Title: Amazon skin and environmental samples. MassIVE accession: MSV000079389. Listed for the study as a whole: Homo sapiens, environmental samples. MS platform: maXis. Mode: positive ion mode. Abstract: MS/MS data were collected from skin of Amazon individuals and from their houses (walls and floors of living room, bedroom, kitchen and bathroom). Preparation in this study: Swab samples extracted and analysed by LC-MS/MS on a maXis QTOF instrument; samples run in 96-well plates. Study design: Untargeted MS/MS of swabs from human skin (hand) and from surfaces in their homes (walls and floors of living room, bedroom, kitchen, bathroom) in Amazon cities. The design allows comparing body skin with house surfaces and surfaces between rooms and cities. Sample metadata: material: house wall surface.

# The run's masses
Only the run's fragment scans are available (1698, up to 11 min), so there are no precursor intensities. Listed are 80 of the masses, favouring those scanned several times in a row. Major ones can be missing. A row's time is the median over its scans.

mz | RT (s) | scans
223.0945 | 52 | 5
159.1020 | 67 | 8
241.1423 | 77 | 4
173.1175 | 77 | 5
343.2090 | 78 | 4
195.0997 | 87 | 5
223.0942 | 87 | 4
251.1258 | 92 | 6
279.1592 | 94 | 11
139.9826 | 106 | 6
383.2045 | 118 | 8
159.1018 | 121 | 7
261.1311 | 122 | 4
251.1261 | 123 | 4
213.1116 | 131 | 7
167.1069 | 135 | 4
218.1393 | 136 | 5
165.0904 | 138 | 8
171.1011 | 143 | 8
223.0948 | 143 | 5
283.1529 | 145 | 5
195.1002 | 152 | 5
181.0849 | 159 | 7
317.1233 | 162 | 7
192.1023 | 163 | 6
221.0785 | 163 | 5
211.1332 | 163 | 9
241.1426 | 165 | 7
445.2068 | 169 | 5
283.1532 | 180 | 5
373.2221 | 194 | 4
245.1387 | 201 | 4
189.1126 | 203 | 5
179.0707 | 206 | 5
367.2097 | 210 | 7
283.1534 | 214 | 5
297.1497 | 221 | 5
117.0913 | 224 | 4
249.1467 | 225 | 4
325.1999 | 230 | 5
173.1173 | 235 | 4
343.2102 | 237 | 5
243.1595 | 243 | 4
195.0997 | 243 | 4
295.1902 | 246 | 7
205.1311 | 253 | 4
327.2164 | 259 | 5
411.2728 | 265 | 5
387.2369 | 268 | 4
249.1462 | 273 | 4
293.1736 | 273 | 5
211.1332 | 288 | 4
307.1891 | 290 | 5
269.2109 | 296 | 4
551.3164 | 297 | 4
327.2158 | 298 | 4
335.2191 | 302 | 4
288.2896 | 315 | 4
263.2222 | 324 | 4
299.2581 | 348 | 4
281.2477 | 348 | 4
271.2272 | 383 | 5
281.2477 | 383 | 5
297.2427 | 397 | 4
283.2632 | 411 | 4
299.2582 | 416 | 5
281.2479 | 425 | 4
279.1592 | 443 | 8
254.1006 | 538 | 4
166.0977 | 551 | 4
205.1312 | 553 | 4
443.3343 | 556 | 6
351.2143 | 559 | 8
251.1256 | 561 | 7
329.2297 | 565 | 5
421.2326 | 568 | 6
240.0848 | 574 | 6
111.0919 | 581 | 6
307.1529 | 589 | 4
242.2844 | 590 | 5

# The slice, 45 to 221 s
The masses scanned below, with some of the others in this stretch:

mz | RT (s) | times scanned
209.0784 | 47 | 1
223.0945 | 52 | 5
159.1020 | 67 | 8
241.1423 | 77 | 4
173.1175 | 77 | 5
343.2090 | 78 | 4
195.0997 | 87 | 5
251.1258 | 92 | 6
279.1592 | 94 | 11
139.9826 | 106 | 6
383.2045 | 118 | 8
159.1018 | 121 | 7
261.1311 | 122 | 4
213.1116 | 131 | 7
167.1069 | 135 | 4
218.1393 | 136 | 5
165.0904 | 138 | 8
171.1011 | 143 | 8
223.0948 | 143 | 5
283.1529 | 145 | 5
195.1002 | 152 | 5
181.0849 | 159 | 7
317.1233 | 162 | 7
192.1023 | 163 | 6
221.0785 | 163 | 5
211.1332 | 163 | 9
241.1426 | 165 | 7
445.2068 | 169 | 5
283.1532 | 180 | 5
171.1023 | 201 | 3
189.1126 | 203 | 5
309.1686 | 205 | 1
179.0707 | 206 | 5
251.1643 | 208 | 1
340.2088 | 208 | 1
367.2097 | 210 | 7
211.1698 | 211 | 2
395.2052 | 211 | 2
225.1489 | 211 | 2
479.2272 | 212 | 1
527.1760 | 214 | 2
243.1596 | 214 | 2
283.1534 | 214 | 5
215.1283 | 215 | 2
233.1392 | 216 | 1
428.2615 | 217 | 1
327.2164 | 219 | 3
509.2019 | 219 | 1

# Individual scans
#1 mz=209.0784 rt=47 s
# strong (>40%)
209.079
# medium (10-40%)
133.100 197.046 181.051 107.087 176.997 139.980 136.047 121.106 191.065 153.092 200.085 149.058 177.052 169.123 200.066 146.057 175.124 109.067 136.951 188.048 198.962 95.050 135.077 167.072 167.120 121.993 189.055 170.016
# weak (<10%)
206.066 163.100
Neutral losses: CH4O to 177.052, C2H2O3 to 135.077.

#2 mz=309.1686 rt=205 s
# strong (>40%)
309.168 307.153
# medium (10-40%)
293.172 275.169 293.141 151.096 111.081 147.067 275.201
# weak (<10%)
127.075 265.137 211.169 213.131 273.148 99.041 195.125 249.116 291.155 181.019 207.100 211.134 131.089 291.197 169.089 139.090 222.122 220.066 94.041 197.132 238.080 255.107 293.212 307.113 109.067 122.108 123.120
Tentative composition C15H26NaO5+. A better scan would help confirm this.

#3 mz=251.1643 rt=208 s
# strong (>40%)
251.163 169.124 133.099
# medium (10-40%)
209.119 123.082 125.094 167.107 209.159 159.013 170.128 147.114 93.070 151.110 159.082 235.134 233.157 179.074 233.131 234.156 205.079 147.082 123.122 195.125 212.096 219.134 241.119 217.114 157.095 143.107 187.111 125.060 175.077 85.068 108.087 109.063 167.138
Tentative composition C15H23O3+. A better scan would help confirm this. Some main peaks are unassigned, so the spectrum may be mixed.

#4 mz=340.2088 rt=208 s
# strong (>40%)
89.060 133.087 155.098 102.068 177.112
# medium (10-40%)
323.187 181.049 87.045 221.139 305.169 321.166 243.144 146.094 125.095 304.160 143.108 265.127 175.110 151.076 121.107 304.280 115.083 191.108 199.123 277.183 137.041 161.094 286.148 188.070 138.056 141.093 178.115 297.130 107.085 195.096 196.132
By mass alone: 138.056 C7H8NO2+, 133.087 C6H13O3+, 107.085 C8H11+, 89.060 C4H9O2+. Possible markers: 133.087 (polyethylene glycol unit), 89.060 (polyethylene glycol unit).

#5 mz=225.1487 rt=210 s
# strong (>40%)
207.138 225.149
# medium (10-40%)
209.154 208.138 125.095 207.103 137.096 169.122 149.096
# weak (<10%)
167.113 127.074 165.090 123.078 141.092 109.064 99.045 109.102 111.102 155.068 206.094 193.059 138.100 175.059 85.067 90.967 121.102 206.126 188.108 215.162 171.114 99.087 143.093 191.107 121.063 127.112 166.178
Ion C13H21O3+, likely [M+H]+ of C13H20O3; structure open.
Peak assignments: 99.045 = C5H7O2+ (loss of C8H14O); 109.064 = C7H9O+ (loss of C6H12O2); 109.102 = C8H13+ (loss of C5H8O3); 125.095 = C8H13O+ (loss of C5H8O2); 137.096 = C9H13O+ (loss of C4H8O2); 149.096 = C10H13O+ (loss of C3H8O2); 169.122 = C10H17O2+ (loss of C3H4O); 191.107 = C12H15O2+; 207.138 = C13H19O2+ (loss of H2O); 225.149 = C13H21O3+ precursor

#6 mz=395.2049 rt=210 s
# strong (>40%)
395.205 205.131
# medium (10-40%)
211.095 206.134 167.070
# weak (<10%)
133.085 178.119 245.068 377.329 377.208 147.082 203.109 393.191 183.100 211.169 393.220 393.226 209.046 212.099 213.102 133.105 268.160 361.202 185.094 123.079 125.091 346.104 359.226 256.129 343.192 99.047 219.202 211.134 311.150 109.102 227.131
Ion formula C19H32NaO7+; adduct and structure open. Another ion of the same compound would help confirm this.

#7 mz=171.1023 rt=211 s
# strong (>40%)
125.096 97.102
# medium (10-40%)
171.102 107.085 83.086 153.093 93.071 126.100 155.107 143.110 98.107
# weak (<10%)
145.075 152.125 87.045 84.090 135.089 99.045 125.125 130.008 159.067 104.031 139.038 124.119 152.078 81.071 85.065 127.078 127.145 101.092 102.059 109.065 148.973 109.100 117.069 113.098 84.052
Ion formula C9H15O3+; adduct and structure open. A better scan would help confirm this.
Peak assignments: 81.071 = C6H9+ (loss of C3H6O3); 83.086 = C6H11+ (loss of C3H4O3); 85.065 = C5H9O+ (loss of C4H6O2); 87.045 = C4H7O2+ (loss of C5H8O); 93.071 = C7H9+ (loss of C2H6O3); 97.102 = C7H13+ (loss of C2H2O3); 107.085 = C8H11+ (loss of CH2O2 + H2O); 109.065 = C7H9O+ (loss of C2H6O2); 125.096 = C8H13O+ (loss of CH2O2); 171.102 = C9H15O3+ precursor

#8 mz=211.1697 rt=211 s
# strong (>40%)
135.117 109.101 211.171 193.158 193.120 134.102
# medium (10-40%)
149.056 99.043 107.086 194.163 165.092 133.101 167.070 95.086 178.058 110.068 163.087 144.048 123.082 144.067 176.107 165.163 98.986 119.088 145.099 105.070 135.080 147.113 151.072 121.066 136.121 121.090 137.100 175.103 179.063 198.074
Ion formula C13H23O2+; adduct and structure open. May be an in-source fragment.

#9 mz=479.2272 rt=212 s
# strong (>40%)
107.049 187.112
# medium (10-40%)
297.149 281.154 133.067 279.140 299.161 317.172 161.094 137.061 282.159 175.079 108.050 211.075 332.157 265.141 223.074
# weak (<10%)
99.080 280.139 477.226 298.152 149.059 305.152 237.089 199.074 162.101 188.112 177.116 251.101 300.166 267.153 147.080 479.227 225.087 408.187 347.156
Tentative composition C25H35O9+. A better scan would help confirm this.
Structure candidates for C25H34O9 [M+H]+, most likely first: OCC1OC(OC(CCc2ccc(O)cc2)CC(O)CCc2ccc(O)cc2)C(O)C(O)C1O (21%); OCC1OC(OC(CCCCc2ccc(O)c(O)c2)CCc2ccc(O)cc2)C(O)C(O)C1O (3%); OCC1OC(OC(CCc2ccc(O)cc2)C(O)CCCc2ccc(O)cc2)C(O)C(O)C1O (3%); not listed (73%)
Peak assignments: 99.080 = C6H11O+; 107.049 = C7H7O+; 137.061 = C8H9O2+; 147.080 = C10H11O+; 149.059 = C9H9O2+; 187.112 = C13H15O+; 211.075 = C14H11O2+; 223.074 = C15H11O2+; 281.154 = C19H21O2+ (loss of C6H14O7); 297.149 = C19H21O3+ (loss of C6H14O6); 479.227 = C25H35O9+ precursor

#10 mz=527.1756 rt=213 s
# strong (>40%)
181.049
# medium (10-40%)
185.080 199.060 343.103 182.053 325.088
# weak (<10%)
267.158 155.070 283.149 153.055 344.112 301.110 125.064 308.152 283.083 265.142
[M+H]+ of C24H30O13; a weak lead is COc1cc(C(=O)OCC2OC(Oc3cc(OC)c(OC)c(OC)c3)C(O)C(O)C2O)cc(OC)c1O or something close to it. Likely class: Tannins.
Structure candidates for C24H30O13 [M+H]+, most likely first: COc1cc(C(=O)OCC2OC(Oc3cc(OC)c(OC)c(OC)c3)C(O)C(O)C2O)cc(OC)c1O (12%); COc1cc(OC)c(OC2OC(COC(=O)c3cc(OC)c(O)c(OC)c3)C(O)C(O)C2O)c(OC)c1 (in silico) (4%); not listed (84%)
Peak assignments: 153.055 = C8H9O3+; 155.070 = C8H11O3+; 181.049 = C9H9O4+; 185.080 = C9H13O4+; 199.060 = C9H11O5+; 267.158 = C15H23O4+; 283.149 = C22H19+; 343.103 = C15H19O9+ (loss of C9H12O4)

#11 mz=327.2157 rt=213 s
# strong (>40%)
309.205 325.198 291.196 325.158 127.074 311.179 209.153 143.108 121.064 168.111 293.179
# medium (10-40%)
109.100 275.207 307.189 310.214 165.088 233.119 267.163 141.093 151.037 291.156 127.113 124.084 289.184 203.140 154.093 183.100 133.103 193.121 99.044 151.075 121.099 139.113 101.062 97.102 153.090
Tentative composition C18H31O5+. A better scan would help confirm this.

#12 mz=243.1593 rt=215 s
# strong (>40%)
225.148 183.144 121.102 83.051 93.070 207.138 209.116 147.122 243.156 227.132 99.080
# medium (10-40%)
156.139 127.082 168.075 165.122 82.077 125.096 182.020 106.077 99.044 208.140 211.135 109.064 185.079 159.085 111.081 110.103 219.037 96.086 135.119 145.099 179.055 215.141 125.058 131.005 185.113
Tentative composition C13H23O4+. Some main peaks are unassigned, so the spectrum may be mixed.

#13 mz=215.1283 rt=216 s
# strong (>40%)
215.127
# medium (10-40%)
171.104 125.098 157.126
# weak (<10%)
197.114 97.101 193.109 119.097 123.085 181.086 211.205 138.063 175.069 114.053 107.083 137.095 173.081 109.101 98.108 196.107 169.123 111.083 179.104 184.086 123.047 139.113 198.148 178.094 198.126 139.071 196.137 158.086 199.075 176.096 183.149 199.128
Tentative composition C11H19O4+. A better scan would help confirm this.

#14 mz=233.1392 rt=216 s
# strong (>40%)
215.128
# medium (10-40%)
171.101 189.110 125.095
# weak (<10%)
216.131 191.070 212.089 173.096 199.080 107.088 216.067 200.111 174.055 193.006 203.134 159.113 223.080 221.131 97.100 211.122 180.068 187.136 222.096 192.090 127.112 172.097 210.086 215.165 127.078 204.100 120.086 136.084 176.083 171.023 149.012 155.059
Tentative composition C11H21O5+.
Peak assignments: 97.100 = C7H13+ (loss of C4H8O5); 125.095 = C8H13O+ (loss of C3H8O4); 127.112 = C8H15O+ (loss of C3H6O4); 171.101 = C9H15O3+ (loss of C2H6O2); 215.128 = C11H19O4+ (loss of H2O)

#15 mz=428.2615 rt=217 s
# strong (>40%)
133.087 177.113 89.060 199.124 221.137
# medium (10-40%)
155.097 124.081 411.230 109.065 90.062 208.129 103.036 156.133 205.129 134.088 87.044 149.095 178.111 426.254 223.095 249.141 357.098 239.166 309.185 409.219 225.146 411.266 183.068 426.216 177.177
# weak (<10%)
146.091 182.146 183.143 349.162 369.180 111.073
By mass alone: 133.087 C6H13O3+, 89.060 C4H9O2+, 87.044 C4H7O2+. Possible markers: 133.087 (polyethylene glycol unit), 89.060 (polyethylene glycol unit).

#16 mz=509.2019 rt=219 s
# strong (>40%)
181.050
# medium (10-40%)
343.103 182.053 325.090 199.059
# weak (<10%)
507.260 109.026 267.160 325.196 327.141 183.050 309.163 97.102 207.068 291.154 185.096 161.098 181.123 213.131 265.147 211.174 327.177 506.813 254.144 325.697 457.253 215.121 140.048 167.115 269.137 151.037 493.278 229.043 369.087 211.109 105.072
Tentative composition C25H33O11+.
Peak assignments: 97.102 = C7H13+; 181.050 = C9H9O4+; 181.123 = C11H17O2+; 183.050 = C5H11O7+; 185.096 = C13H13O+; 199.059 = C9H11O5+; 267.160 = C15H23O4+; 309.163 = C24H21+; 325.090 = C15H17O8+ (loss of C10H16O3); 343.103 = C15H19O9+ (loss of C10H14O2)

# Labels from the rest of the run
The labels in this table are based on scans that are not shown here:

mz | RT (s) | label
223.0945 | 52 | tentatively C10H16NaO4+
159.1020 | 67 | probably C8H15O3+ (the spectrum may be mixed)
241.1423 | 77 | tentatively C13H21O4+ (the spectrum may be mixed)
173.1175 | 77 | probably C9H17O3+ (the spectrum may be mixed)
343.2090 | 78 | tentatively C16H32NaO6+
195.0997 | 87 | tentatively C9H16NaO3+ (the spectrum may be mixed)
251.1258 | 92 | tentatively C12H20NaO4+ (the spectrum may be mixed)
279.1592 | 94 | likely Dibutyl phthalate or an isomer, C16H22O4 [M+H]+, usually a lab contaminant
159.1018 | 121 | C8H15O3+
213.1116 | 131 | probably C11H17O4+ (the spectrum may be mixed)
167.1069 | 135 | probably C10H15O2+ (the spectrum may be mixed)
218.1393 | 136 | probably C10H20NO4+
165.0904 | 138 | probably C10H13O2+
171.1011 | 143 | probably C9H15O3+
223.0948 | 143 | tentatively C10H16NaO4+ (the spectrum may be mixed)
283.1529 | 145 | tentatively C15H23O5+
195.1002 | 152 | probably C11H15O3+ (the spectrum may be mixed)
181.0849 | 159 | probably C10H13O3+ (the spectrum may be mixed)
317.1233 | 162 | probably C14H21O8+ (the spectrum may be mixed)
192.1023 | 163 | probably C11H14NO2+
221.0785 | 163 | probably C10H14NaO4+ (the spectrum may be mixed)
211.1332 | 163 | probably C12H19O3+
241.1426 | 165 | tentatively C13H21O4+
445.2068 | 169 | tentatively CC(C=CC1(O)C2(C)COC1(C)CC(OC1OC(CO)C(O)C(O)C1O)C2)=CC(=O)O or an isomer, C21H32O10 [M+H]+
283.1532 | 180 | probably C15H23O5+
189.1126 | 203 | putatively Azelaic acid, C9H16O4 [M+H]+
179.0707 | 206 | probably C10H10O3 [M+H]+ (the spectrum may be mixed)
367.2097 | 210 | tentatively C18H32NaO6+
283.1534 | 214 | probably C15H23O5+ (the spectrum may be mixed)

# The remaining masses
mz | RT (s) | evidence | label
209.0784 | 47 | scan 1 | unassigned
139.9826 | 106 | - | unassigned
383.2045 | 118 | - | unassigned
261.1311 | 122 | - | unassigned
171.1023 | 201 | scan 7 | probably C9H15O3+
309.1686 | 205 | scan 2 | tentatively C15H26NaO5+
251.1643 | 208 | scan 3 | tentatively C15H23O3+ (the spectrum may be mixed)
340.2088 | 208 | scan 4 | unassigned
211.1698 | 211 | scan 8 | probably C13H23O2+
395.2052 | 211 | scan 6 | probably C19H32NaO7+
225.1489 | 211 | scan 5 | probably C13H20O3 [M+H]+
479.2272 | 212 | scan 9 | tentatively C25H35O9+
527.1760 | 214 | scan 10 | tentatively COc1cc(C(=O)OCC2OC(Oc3cc(OC)c(OC)c(OC)c3)C(O)C(O)C2O)cc(OC)c1O or an isomer, C24H30O13 [M+H]+
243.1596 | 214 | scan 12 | tentatively C13H23O4+ (the spectrum may be mixed)
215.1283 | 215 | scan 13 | tentatively C11H19O4+
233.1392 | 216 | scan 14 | tentatively C11H21O5+
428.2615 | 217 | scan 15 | unassigned
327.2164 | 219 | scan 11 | tentatively C18H31O5+
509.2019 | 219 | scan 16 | tentatively C25H33O11+